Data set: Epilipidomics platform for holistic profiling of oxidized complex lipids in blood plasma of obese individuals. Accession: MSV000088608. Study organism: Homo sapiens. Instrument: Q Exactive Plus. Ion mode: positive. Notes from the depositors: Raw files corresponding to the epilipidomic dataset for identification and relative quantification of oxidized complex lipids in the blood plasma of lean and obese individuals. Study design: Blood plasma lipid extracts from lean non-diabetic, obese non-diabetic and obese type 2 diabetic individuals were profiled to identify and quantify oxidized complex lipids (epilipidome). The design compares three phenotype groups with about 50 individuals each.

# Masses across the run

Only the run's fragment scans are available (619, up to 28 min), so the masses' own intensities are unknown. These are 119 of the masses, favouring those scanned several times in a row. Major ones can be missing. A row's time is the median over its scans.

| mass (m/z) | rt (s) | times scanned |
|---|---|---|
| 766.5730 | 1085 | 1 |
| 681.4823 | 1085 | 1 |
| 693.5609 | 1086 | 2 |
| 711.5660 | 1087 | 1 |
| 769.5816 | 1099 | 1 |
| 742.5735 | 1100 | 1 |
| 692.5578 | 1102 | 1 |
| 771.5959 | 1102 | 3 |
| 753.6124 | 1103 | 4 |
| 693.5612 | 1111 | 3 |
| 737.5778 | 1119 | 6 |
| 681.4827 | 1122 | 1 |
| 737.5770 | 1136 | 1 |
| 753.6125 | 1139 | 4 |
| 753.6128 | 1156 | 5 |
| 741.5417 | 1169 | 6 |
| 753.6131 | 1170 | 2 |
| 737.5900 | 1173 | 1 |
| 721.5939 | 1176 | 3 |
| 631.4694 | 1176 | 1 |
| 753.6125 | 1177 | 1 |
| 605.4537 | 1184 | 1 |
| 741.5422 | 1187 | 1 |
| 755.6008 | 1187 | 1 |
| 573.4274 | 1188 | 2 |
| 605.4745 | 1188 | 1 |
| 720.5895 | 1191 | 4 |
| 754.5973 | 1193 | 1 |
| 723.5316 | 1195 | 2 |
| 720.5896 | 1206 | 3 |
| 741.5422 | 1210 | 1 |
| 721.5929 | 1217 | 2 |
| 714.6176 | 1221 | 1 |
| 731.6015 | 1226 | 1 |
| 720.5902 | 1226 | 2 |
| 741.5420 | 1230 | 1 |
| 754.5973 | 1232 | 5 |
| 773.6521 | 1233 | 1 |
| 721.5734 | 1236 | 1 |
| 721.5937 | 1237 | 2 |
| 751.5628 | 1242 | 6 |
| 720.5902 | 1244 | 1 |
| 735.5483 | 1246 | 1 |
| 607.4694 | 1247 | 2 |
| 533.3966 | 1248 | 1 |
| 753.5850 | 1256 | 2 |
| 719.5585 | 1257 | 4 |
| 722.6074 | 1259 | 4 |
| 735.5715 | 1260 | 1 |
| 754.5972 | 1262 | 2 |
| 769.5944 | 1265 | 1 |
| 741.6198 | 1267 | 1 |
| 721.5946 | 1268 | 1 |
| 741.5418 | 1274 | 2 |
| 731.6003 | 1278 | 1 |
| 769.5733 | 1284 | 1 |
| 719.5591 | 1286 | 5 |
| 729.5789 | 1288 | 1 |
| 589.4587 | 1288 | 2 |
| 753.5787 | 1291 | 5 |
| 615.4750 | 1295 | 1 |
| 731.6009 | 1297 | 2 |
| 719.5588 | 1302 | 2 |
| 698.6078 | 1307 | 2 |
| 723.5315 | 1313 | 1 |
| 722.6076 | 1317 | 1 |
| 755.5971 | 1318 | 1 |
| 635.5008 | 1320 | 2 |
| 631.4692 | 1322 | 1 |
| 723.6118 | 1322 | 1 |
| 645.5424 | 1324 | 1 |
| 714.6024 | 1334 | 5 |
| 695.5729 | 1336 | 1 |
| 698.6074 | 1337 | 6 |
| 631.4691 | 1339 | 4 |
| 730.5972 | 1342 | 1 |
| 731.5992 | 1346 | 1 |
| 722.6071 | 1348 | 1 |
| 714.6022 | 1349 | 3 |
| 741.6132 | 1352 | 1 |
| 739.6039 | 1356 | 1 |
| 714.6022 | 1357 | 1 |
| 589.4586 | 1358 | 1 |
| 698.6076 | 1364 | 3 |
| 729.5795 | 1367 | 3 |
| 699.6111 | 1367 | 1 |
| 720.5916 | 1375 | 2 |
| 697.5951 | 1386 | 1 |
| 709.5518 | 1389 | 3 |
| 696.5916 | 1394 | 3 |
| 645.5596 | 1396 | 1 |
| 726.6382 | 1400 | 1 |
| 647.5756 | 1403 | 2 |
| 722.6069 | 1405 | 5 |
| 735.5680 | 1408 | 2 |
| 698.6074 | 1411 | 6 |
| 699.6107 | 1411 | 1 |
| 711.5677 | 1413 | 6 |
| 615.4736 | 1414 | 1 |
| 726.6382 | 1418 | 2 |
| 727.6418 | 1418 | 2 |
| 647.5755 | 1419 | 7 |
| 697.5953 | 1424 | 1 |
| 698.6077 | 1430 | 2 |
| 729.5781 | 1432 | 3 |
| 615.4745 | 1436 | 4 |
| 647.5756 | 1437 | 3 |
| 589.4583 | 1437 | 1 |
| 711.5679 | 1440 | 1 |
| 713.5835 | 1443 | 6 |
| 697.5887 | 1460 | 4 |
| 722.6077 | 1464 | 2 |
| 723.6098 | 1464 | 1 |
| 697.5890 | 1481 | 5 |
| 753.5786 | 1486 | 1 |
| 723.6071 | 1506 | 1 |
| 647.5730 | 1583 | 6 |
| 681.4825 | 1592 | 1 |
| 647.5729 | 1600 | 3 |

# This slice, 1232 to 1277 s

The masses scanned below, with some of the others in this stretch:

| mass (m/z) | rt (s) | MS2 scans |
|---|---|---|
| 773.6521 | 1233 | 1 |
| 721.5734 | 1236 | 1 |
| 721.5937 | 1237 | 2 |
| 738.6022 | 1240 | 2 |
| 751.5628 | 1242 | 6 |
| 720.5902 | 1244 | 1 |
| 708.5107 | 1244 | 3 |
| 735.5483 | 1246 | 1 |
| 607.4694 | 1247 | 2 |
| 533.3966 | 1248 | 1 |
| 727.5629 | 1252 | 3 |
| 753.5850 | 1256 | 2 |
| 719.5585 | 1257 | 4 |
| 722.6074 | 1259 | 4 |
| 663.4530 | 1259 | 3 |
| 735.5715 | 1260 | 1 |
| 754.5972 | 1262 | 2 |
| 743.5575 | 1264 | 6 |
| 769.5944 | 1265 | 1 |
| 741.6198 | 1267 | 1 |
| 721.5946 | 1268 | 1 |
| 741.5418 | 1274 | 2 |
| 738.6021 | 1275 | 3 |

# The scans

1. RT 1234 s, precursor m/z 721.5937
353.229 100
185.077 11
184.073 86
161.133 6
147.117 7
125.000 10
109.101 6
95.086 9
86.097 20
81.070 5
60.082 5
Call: By mass alone: 109.101 C8H13+, 95.086 C7H11+, 86.097 C5H12N+, 81.070 C6H9+.

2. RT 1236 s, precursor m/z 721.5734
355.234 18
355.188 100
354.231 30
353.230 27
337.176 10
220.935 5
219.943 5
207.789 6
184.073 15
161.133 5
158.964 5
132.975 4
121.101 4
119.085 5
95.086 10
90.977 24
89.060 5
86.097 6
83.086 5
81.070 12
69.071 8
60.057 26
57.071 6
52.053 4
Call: By mass alone: 95.086 C7H11+, 86.097 C5H12N+, 83.086 C6H11+, 81.070 C6H9+, 69.071 C5H9+.

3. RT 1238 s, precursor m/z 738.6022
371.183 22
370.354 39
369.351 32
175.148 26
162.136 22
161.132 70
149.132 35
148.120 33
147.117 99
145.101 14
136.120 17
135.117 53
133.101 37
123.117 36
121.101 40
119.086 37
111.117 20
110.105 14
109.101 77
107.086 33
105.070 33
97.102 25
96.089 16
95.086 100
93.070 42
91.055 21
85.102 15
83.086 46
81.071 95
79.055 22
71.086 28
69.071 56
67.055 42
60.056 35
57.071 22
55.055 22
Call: Ion C47H80NO5+, likely [M+NH4]+ of C47H76O5; structure open. Confidence 0.87.
Ranked candidates for C47H76O5 [M+NH4]+: CCCCCC(O)C=CC1C(=O)CC(O)C1CC=CCCCC(=O)OC1CCC2(C)C(=CCC3C2CCC2(C)C(C(C)CCCC(C)C)CCC32)C1 0.35; not listed 0.65
Fragment ions: 55.055 C4H7+; 57.071 C4H9+; 67.055 C5H7+; 69.071 C5H9+; 71.086 C5H11+; 79.055 C6H7+; 81.071 C6H9+; 83.086 C6H11+; 85.102 C6H13+; 91.055 C7H7+; 93.070 C7H9+; 95.086 C7H11+; 97.102 C7H13+; 105.070 C8H9+; 107.086 C8H11+; 109.101 C8H13+; 111.117 C8H15+; 119.086 C9H11+; 145.101 C11H13+; 175.148 C13H19+

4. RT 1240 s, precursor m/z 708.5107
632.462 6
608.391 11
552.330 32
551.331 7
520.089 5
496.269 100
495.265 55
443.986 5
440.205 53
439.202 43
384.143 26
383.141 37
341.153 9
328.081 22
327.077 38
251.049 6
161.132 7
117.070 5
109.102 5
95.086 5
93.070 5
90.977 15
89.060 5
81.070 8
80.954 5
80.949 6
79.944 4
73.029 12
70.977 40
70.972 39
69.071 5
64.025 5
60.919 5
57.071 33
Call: By mass alone: 109.102 C8H13+, 95.086 C7H11+, 93.070 C7H9+, 89.060 C4H9O2+, 81.070 C6H9+, 73.029 C3H5O2+, 69.071 C5H9+.

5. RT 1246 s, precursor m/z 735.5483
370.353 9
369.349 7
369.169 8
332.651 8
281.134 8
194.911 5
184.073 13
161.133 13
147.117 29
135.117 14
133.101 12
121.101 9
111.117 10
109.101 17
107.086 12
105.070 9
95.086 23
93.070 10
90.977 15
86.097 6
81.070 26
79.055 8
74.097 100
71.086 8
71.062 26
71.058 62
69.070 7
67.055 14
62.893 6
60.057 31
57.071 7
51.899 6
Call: Tentative composition C49H76KO2+. This ion alone may not settle the call. Some main peaks are unassigned, so the spectrum may be mixed.

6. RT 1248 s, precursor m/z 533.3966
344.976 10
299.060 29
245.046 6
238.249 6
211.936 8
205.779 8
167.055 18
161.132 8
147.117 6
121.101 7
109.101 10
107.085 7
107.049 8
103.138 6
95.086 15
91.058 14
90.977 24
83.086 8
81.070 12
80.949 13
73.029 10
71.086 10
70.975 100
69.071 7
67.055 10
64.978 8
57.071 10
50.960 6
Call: By mass alone: 109.101 C8H13+, 107.085 C8H11+, 107.049 C7H7O+, 95.086 C7H11+, 83.086 C6H11+, 81.070 C6H9+, 71.086 C5H11+, 69.071 C5H9+.

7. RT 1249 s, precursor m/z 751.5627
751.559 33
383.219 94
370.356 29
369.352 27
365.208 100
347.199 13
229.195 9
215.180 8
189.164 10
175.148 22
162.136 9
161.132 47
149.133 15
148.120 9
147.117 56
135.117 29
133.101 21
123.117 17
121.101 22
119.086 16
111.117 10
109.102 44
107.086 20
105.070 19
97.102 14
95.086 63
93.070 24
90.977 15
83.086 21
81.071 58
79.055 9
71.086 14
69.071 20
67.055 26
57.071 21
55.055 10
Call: By mass alone: 111.117 C8H15+, 109.102 C8H13+, 107.086 C8H11+, 105.070 C8H9+, 97.102 C7H13+, 95.086 C7H11+, 93.070 C7H9+, 83.086 C6H11+, 81.071 C6H9+, 71.086 C5H11+, 69.071 C5H9+.

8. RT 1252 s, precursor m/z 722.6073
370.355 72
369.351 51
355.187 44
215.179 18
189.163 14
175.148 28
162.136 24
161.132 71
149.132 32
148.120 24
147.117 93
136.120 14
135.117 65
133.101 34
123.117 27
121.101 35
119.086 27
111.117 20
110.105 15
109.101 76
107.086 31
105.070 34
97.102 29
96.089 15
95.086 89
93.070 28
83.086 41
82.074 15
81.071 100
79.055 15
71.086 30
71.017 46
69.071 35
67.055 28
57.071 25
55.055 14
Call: Likely the lipid CE 20:4;O2 (C47H76O4, [M+NH4]+). Confidence 0.84.
Fragment ions: 55.055 C4H7+; 57.071 C4H9+; 67.055 C5H7+; 69.071 C5H9+; 71.086 C5H11+; 79.055 C6H7+; 81.071 C6H9+; 83.086 C6H11+; 93.070 C7H9+; 95.086 C7H11+; 97.102 C7H13+; 105.070 C8H9+; 107.086 C8H11+; 109.101 C8H13+; 111.117 C8H15+; 119.086 C9H11+; 175.148 C13H19+

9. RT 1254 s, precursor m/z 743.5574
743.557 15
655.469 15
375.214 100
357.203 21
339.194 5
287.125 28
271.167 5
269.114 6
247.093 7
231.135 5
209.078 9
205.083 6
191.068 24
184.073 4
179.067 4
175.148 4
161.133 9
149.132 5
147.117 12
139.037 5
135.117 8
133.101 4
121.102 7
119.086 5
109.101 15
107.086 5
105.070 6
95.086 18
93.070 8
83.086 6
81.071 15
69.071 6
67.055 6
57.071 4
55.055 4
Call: Tentative composition C47H76NaO5+.

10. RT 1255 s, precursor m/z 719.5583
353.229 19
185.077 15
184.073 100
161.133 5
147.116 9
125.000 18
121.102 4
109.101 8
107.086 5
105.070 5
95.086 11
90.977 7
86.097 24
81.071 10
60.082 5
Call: By mass alone: 109.101 C8H13+, 107.086 C8H11+, 105.070 C8H9+, 95.086 C7H11+, 86.097 C5H12N+, 81.071 C6H9+.

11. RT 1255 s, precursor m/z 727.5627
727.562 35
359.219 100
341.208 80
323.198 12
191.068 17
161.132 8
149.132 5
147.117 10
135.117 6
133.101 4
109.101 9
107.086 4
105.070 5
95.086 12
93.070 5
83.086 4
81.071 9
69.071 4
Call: Tentative composition C47H76NaO4+.

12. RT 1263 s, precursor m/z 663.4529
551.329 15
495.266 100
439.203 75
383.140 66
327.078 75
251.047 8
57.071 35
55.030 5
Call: The ion is C42H64O4P+.

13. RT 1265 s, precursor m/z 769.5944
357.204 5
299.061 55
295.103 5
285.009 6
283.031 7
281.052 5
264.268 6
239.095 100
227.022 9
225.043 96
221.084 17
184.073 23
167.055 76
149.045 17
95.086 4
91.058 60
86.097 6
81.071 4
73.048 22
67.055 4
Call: Reads as siloxane background ion. Confidence 0.95.

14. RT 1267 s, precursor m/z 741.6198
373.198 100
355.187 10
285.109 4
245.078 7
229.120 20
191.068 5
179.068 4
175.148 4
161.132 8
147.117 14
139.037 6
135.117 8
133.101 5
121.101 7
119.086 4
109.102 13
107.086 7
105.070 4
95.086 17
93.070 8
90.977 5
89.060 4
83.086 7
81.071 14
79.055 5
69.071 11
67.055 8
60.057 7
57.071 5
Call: By mass alone: 109.102 C8H13+, 107.086 C8H11+, 95.086 C7H11+, 93.070 C7H9+, 83.086 C6H11+, 81.071 C6H9+, 69.071 C5H9+, 67.055 C5H7+.

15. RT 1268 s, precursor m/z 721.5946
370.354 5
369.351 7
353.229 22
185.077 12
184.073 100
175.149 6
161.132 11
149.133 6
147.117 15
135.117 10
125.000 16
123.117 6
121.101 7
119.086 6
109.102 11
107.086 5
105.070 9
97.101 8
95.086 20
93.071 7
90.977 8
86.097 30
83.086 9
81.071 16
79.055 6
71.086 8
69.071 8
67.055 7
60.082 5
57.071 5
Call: By mass alone: 119.086 C9H11+, 109.102 C8H13+, 105.070 C8H9+, 97.101 C7H13+, 95.086 C7H11+, 93.071 C7H9+, 86.097 C5H12N+, 83.086 C6H11+, 81.071 C6H9+, 79.055 C6H7+.

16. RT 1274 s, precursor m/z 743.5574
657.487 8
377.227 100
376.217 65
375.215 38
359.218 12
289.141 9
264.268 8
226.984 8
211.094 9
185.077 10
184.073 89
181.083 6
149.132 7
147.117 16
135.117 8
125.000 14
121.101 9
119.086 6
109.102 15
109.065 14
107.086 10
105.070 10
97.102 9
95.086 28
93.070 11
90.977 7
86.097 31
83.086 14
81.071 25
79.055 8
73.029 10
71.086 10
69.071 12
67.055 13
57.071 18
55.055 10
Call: By mass alone: 119.086 C9H11+, 109.102 C8H13+, 109.065 C7H9O+, 107.086 C8H11+, 105.070 C8H9+, 97.102 C7H13+, 95.086 C7H11+, 93.070 C7H9+, 86.097 C5H12N+, 83.086 C6H11+, 81.071 C6H9+.

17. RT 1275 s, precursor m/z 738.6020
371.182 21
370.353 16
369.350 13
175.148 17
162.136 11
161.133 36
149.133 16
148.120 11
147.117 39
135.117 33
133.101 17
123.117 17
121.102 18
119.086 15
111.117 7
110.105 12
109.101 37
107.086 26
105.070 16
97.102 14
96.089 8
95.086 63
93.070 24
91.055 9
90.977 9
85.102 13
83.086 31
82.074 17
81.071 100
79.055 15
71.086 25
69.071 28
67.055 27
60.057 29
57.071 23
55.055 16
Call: Ion C47H80NO5+, likely [M+NH4]+ of C47H76O5; structure open. Confidence 0.87.
Ranked candidates for C47H76O5 [M+NH4]+: CCCCCC(O)C=CC1C(=O)CC(O)C1CC=CCCCC(=O)OC1CCC2(C)C(=CCC3C2CCC2(C)C(C(C)CCCC(C)C)CCC32)C1 0.35; not listed 0.65
Fragment ions: 55.055 C4H7+; 57.071 C4H9+; 67.055 C5H7+; 69.071 C5H9+; 71.086 C5H11+; 79.055 C6H7+; 81.071 C6H9+; 83.086 C6H11+; 85.102 C6H13+; 91.055 C7H7+; 93.070 C7H9+; 95.086 C7H11+; 97.102 C7H13+; 105.070 C8H9+; 107.086 C8H11+; 109.101 C8H13+; 111.117 C8H15+; 119.086 C9H11+; 175.148 C13H19+

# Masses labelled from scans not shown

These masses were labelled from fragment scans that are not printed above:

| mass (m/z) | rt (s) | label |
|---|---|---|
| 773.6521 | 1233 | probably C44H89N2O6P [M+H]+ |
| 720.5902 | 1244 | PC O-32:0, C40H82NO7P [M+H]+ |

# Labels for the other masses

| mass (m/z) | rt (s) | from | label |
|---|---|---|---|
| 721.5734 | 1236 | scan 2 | unknown |
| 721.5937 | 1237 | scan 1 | unknown |
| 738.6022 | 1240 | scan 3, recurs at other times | probably C47H76O5 [M+NH4]+ (perhaps background, or a peak's tail) |
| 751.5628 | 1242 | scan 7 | unknown |
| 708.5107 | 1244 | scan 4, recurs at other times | unknown (perhaps background, or a peak's tail) |
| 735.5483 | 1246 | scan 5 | tentatively C49H76KO2+ (the spectrum may be mixed) |
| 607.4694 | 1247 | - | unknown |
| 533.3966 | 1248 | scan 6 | unknown |
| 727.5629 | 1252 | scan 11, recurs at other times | tentatively C47H76NaO4+ (perhaps background, or a peak's tail) |
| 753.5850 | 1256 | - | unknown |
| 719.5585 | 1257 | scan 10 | unknown |
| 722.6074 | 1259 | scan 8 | likely CE 20:4;O2, C47H76O4 [M+NH4]+ |
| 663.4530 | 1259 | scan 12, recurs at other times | probably C42H64O4P+ (perhaps background, or a peak's tail) |
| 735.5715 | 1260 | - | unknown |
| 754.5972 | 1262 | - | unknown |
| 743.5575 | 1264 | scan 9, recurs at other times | tentatively C47H76NaO5+ (perhaps background, or a peak's tail) |
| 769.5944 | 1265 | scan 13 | probably a siloxane background ion |
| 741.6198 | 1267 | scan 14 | unknown |
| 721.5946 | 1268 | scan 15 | unknown |
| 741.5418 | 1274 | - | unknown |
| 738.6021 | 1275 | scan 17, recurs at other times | probably C47H76O5 [M+NH4]+ (perhaps background, or a peak's tail) |